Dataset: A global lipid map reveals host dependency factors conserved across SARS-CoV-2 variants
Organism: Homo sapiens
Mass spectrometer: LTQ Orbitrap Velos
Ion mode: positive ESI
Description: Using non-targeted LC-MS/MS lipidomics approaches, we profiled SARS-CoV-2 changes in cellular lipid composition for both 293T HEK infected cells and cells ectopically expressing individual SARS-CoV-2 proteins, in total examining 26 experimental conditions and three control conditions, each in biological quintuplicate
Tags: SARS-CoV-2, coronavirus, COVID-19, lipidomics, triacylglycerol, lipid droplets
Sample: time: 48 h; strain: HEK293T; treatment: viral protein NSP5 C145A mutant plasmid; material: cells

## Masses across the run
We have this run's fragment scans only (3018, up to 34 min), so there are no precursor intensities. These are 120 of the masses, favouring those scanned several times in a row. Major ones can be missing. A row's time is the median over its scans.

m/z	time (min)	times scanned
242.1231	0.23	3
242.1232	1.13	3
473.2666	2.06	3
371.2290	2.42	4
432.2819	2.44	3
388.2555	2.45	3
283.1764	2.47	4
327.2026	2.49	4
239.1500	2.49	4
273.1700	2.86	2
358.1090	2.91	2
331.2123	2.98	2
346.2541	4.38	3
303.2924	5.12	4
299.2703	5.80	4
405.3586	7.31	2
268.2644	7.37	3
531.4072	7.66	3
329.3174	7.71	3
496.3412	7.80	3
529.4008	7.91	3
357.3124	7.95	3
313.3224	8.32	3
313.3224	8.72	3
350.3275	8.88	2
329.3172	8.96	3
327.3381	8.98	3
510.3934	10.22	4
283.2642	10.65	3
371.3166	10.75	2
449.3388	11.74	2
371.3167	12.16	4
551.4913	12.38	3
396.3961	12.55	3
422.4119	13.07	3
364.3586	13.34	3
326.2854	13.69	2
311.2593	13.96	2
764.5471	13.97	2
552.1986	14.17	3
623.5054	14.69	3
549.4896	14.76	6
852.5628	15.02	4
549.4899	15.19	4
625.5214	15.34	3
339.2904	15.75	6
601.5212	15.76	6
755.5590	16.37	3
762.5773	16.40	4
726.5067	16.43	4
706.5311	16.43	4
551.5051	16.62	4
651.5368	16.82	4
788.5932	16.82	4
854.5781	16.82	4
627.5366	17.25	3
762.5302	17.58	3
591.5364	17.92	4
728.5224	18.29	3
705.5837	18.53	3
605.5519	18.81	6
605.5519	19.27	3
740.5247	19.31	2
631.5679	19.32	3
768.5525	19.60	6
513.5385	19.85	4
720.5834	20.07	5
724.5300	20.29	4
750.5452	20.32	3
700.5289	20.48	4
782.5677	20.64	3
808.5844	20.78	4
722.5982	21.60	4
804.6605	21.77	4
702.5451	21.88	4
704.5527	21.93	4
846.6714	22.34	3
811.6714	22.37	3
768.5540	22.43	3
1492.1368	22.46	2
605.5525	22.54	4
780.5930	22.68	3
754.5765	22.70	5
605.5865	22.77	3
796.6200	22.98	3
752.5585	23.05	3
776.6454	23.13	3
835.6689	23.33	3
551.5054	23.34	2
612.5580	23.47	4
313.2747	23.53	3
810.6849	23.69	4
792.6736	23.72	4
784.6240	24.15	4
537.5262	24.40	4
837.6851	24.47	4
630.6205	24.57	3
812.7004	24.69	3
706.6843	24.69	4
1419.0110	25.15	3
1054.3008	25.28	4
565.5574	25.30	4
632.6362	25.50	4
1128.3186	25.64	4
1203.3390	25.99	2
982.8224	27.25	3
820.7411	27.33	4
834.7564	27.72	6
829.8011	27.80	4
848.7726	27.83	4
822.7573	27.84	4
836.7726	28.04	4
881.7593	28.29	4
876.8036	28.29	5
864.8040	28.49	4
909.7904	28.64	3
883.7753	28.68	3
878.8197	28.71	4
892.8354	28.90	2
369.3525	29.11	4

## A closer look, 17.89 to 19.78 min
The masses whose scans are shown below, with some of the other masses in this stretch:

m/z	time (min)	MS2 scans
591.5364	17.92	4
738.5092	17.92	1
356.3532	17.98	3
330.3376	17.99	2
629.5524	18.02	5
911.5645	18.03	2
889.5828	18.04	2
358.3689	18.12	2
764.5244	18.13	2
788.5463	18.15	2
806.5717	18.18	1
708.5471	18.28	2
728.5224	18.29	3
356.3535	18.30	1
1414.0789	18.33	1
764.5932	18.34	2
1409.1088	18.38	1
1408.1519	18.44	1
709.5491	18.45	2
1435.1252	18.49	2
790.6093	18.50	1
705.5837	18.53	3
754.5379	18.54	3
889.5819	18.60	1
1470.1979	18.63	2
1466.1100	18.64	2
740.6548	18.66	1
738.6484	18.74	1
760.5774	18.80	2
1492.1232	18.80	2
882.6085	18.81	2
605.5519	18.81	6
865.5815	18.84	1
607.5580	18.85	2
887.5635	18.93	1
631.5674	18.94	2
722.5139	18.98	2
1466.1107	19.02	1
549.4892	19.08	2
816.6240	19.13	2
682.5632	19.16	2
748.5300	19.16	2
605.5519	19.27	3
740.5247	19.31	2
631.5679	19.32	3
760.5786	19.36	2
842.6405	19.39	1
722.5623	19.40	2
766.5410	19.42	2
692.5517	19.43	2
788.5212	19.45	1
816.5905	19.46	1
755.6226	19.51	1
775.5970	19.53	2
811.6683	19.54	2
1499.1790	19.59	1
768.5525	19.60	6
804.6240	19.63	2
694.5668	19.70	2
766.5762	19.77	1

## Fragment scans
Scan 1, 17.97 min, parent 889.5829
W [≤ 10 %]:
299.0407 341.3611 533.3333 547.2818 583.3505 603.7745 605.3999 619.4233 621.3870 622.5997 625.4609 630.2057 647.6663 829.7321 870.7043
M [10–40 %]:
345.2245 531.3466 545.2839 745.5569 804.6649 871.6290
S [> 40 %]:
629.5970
Best ion formula, uncertain: C47H86O13P+. A better scan would help confirm this.

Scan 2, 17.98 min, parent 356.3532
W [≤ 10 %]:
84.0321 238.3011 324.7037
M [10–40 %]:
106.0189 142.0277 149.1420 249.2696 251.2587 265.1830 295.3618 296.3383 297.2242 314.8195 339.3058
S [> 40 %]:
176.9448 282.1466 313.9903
Composition C22H46NO2+; not identified further. Some main peaks are unassigned, so the spectrum may be mixed.

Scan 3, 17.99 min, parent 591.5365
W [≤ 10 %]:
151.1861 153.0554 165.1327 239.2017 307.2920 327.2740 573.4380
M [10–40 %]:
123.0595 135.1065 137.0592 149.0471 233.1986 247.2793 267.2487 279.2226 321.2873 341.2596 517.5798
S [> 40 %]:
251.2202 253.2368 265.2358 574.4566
Best ion formula, uncertain: C38H71O4+. Some main peaks are unassigned, so the spectrum may be mixed.

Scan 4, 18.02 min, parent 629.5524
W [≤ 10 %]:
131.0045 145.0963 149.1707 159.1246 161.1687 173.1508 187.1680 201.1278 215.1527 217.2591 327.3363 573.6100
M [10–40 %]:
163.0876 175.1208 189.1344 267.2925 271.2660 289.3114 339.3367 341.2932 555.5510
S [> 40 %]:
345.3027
Best ion formula, uncertain: C41H73O4+. Some main peaks are unassigned, so the spectrum may be mixed.

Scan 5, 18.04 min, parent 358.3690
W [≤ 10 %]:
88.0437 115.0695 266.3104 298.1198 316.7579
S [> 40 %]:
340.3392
Best ion formula, uncertain: C22H48NO2+. Some main peaks are unassigned, so the spectrum may be mixed.

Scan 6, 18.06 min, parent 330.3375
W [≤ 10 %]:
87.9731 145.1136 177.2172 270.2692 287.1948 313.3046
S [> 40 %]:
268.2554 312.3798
Best ion formula, uncertain: C20H44NO2+. Some main peaks are unassigned, so the spectrum may be mixed.

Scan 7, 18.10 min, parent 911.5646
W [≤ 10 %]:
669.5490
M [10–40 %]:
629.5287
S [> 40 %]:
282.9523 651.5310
Best ion formula, uncertain: C47H85NaO13P+. A better scan would help confirm this.

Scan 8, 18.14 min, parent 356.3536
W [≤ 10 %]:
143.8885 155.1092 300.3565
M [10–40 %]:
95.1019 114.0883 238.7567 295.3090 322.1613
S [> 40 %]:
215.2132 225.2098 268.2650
Best ion formula, uncertain: C22H46NO2+. Some main peaks are unassigned, so the spectrum may be mixed.

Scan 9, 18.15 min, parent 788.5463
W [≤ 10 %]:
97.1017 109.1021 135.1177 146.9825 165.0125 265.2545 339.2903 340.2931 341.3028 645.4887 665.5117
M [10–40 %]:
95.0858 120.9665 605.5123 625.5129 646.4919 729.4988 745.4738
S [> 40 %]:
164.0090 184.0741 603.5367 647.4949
Composition C42H79NO10P+; not identified further.

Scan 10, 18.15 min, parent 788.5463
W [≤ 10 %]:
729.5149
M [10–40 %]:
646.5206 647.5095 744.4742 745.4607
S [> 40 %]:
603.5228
Ion C42H79NO10P+, likely [M+H]+ of C42H78NO10P; structure open. Confidence 0.93. Likely class: Glycerophospholipids. A better scan would help confirm this.
Peaks: 603.5228 = C35H71O7+ | 646.5206 = C36H73NO6P+

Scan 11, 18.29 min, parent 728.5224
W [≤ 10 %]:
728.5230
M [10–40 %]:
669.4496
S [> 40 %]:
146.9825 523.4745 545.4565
Ion C38H76NNaO8P+, likely [M+Na]+ of C38H76NO8P; structure open. Confidence 0.90. Likely class: Glycerophospholipids.
Peaks: 146.9825 = C2H5NaO4P+ | 523.4745 = C33H63O4+ | 545.4565 = C33H62NaO4+ | 669.4496 = C35H67NaO8P+ (loss of C3H9N) | 728.5230 = precursor

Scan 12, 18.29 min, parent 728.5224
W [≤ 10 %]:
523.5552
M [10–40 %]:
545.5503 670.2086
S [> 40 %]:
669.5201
Composition C38H76NNaO8P+; not identified further. A better scan would help confirm this.

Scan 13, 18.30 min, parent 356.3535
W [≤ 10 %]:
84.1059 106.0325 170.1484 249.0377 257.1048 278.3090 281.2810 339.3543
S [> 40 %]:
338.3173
Best ion formula, uncertain: C22H46NO2+. A better scan would help confirm this.

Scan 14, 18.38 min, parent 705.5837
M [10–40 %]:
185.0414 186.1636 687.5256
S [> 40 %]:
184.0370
Best ion formula, uncertain: C47H77O4+. A better scan would help confirm this. Some main peaks are unassigned, so the spectrum may be mixed.

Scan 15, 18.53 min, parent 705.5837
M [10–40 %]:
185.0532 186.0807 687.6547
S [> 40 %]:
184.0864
Best ion formula, uncertain: C47H77O4+. A better scan would help confirm this. Some main peaks are unassigned, so the spectrum may be mixed.

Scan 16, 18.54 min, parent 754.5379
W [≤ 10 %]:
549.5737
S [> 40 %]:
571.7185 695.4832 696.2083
Best ion formula, uncertain: C40H78NNaO8P+. Some main peaks are unassigned, so the spectrum may be mixed.

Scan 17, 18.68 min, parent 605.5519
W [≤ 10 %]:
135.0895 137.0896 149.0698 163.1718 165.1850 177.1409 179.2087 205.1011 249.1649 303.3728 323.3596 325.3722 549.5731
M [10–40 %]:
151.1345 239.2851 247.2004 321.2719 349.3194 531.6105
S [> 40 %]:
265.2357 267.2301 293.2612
Best ion formula, uncertain: C39H73O4+. A better scan would help confirm this. Some main peaks are unassigned, so the spectrum may be mixed.

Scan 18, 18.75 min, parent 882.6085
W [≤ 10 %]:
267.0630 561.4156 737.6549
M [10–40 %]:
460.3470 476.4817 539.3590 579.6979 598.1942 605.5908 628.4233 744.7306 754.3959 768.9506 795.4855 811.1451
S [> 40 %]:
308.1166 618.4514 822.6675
Best ion formula, uncertain: C45H89NO13P+. This ion alone may not settle the call.

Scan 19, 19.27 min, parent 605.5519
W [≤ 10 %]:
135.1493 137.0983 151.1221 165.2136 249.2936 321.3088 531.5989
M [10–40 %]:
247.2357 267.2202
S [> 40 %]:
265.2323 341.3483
Best ion formula, uncertain: C39H73O4+. A better scan would help confirm this. Some main peaks are unassigned, so the spectrum may be mixed.

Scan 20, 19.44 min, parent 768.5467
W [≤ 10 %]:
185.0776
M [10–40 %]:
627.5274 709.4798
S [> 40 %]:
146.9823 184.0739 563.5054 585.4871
Best ion formula, uncertain: C43H77NO8P+. What was isolated is the M+2 isotope of that ion.

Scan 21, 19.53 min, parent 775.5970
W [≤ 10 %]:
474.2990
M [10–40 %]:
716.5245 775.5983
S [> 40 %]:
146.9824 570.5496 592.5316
Best ion formula, uncertain: C42H84N2O8P+. Confidence 0.83. Likely class: Glycerophospholipids. A better scan would help confirm this.
Peaks: 474.2990 = C24H45NO6P+ | 570.5496 = C38H70N2O+• | 592.5316 = C37H70NO4+ | 716.5245 = C39H75NO8P+ (loss of C3H9N) | 775.5983 = precursor

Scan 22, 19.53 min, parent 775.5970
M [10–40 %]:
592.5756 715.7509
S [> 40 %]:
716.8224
Best ion formula, uncertain: C42H84N2O8P+. A better scan would help confirm this. Some main peaks are unassigned, so the spectrum may be mixed.

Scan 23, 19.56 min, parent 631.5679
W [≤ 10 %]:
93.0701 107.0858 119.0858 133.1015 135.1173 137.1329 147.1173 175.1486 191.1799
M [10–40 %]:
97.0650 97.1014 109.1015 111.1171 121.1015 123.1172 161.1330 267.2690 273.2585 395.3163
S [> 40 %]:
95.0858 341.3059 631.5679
Ion C41H75O4+, likely [M+H-H2O]+ of C41H76O5; structure open. Confidence 0.91. Likely class: Glycerolipids.
Peaks: 93.0701 = C7H9+ | 95.0858 = C7H11+ | 97.0650 = C6H9O+ | 97.1014 = C7H13+ | 107.0858 = C8H11+ | 109.1015 = C8H13+ | 111.1171 = C8H15+ | 119.0858 = C9H11+ | 121.1015 = C9H13+ | 123.1172 = C9H15+ | 133.1015 = C10H13+ | 135.1173 = C10H15+ | 137.1329 = C10H17+ | 147.1173 = C11H15+ | 161.1330 = C12H17+ | 175.1486 = C13H19+ | 191.1799 = C14H23+ | 267.2690 = C18H35O+ | 273.2585 = C20H33+ | 341.3059 = C21H41O3+ | 395.3163 = C24H43O4+ | 631.5679 = precursor

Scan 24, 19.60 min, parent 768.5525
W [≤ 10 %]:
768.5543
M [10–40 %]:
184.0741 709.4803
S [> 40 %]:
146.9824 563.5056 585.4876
Ion C41H80NNaO8P+, likely [M+Na]+ of C41H80NO8P; structure open. Confidence 0.74. Likely class: Glycerophospholipids.
Peaks: 146.9824 = C2H5NaO4P+ | 563.5056 = C36H67O4+ | 585.4876 = C36H66NaO4+ | 709.4803 = C38H71NaO8P+ (loss of C3H9N) | 768.5543 = precursor

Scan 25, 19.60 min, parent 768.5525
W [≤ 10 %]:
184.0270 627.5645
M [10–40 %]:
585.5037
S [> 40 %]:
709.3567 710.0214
Best ion formula, uncertain: C41H80NNaO8P+. A better scan would help confirm this. Some main peaks are unassigned, so the spectrum may be mixed.

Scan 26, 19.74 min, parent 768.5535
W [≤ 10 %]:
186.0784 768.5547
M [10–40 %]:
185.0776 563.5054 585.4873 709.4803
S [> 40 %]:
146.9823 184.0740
Best ion formula, uncertain: C41H80NNaO8P+. Confidence 0.74. Likely class: Glycerophospholipids.
Peaks: 146.9823 = C2H5NaO4P+ | 563.5054 = C36H67O4+ | 585.4873 = C36H66NaO4+ | 709.4803 = C38H71NaO8P+ (loss of C3H9N) | 768.5547 = precursor

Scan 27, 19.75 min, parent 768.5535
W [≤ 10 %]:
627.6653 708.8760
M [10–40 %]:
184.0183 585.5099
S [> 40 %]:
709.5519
Best ion formula, uncertain: C41H80NNaO8P+. A better scan would help confirm this. Confidence 0.72.
Peaks: 709.5519 = C40H79NaO6P+ (loss of CHNO2)

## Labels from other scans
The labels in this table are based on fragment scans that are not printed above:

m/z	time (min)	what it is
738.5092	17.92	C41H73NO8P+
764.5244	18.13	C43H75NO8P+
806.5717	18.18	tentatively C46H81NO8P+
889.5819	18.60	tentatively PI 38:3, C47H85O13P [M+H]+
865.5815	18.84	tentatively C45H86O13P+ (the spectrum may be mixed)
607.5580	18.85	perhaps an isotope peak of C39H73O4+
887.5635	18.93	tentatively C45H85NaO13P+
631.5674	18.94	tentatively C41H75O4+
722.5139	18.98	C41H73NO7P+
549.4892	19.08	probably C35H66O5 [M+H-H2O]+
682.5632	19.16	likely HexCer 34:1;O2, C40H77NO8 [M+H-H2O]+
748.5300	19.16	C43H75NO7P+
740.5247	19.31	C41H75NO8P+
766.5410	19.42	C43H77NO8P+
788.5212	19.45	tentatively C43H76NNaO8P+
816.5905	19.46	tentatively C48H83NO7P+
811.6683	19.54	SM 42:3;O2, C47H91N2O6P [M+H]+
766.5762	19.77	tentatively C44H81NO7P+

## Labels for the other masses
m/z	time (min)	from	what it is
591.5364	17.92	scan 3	tentatively C38H71O4+ (the spectrum may be mixed)
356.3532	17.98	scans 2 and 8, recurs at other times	probably C22H46NO2+ (the spectrum may be mixed) (perhaps background, or a peak's tail)
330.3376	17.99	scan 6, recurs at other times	tentatively C20H44NO2+ (the spectrum may be mixed) (perhaps background, or a peak's tail)
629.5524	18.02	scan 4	tentatively C41H73O4+ (the spectrum may be mixed)
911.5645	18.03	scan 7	tentatively C47H85NaO13P+
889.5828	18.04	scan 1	tentatively C47H86O13P+
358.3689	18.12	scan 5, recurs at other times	tentatively C22H48NO2+ (the spectrum may be mixed) (perhaps background, or a peak's tail)
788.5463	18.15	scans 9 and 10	probably C42H78NO10P [M+H]+
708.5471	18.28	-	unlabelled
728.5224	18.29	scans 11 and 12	probably C38H76NO8P [M+Na]+
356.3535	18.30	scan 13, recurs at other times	tentatively C22H46NO2+ (perhaps background, or a peak's tail)
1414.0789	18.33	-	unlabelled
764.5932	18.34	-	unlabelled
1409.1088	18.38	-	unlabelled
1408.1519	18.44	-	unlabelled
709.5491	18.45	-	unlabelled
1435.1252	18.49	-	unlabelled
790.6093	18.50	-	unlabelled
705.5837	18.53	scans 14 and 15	tentatively C47H77O4+ (the spectrum may be mixed)
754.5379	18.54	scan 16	tentatively C40H78NNaO8P+ (the spectrum may be mixed)
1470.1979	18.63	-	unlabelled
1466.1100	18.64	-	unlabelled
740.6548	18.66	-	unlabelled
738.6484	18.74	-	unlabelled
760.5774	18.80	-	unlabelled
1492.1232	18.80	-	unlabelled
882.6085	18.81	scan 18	tentatively C45H89NO13P+
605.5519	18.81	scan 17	tentatively C39H73O4+ (the spectrum may be mixed)
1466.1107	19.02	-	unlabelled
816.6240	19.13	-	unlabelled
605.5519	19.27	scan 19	tentatively C39H73O4+ (the spectrum may be mixed)
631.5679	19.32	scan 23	probably C41H76O5 [M+H-H2O]+
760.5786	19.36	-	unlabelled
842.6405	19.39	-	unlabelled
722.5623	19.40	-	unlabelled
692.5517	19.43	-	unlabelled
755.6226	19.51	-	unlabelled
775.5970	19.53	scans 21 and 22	tentatively C42H84N2O8P+
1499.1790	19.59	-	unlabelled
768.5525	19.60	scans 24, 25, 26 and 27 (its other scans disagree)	probably C41H80NO8P [M+Na]+
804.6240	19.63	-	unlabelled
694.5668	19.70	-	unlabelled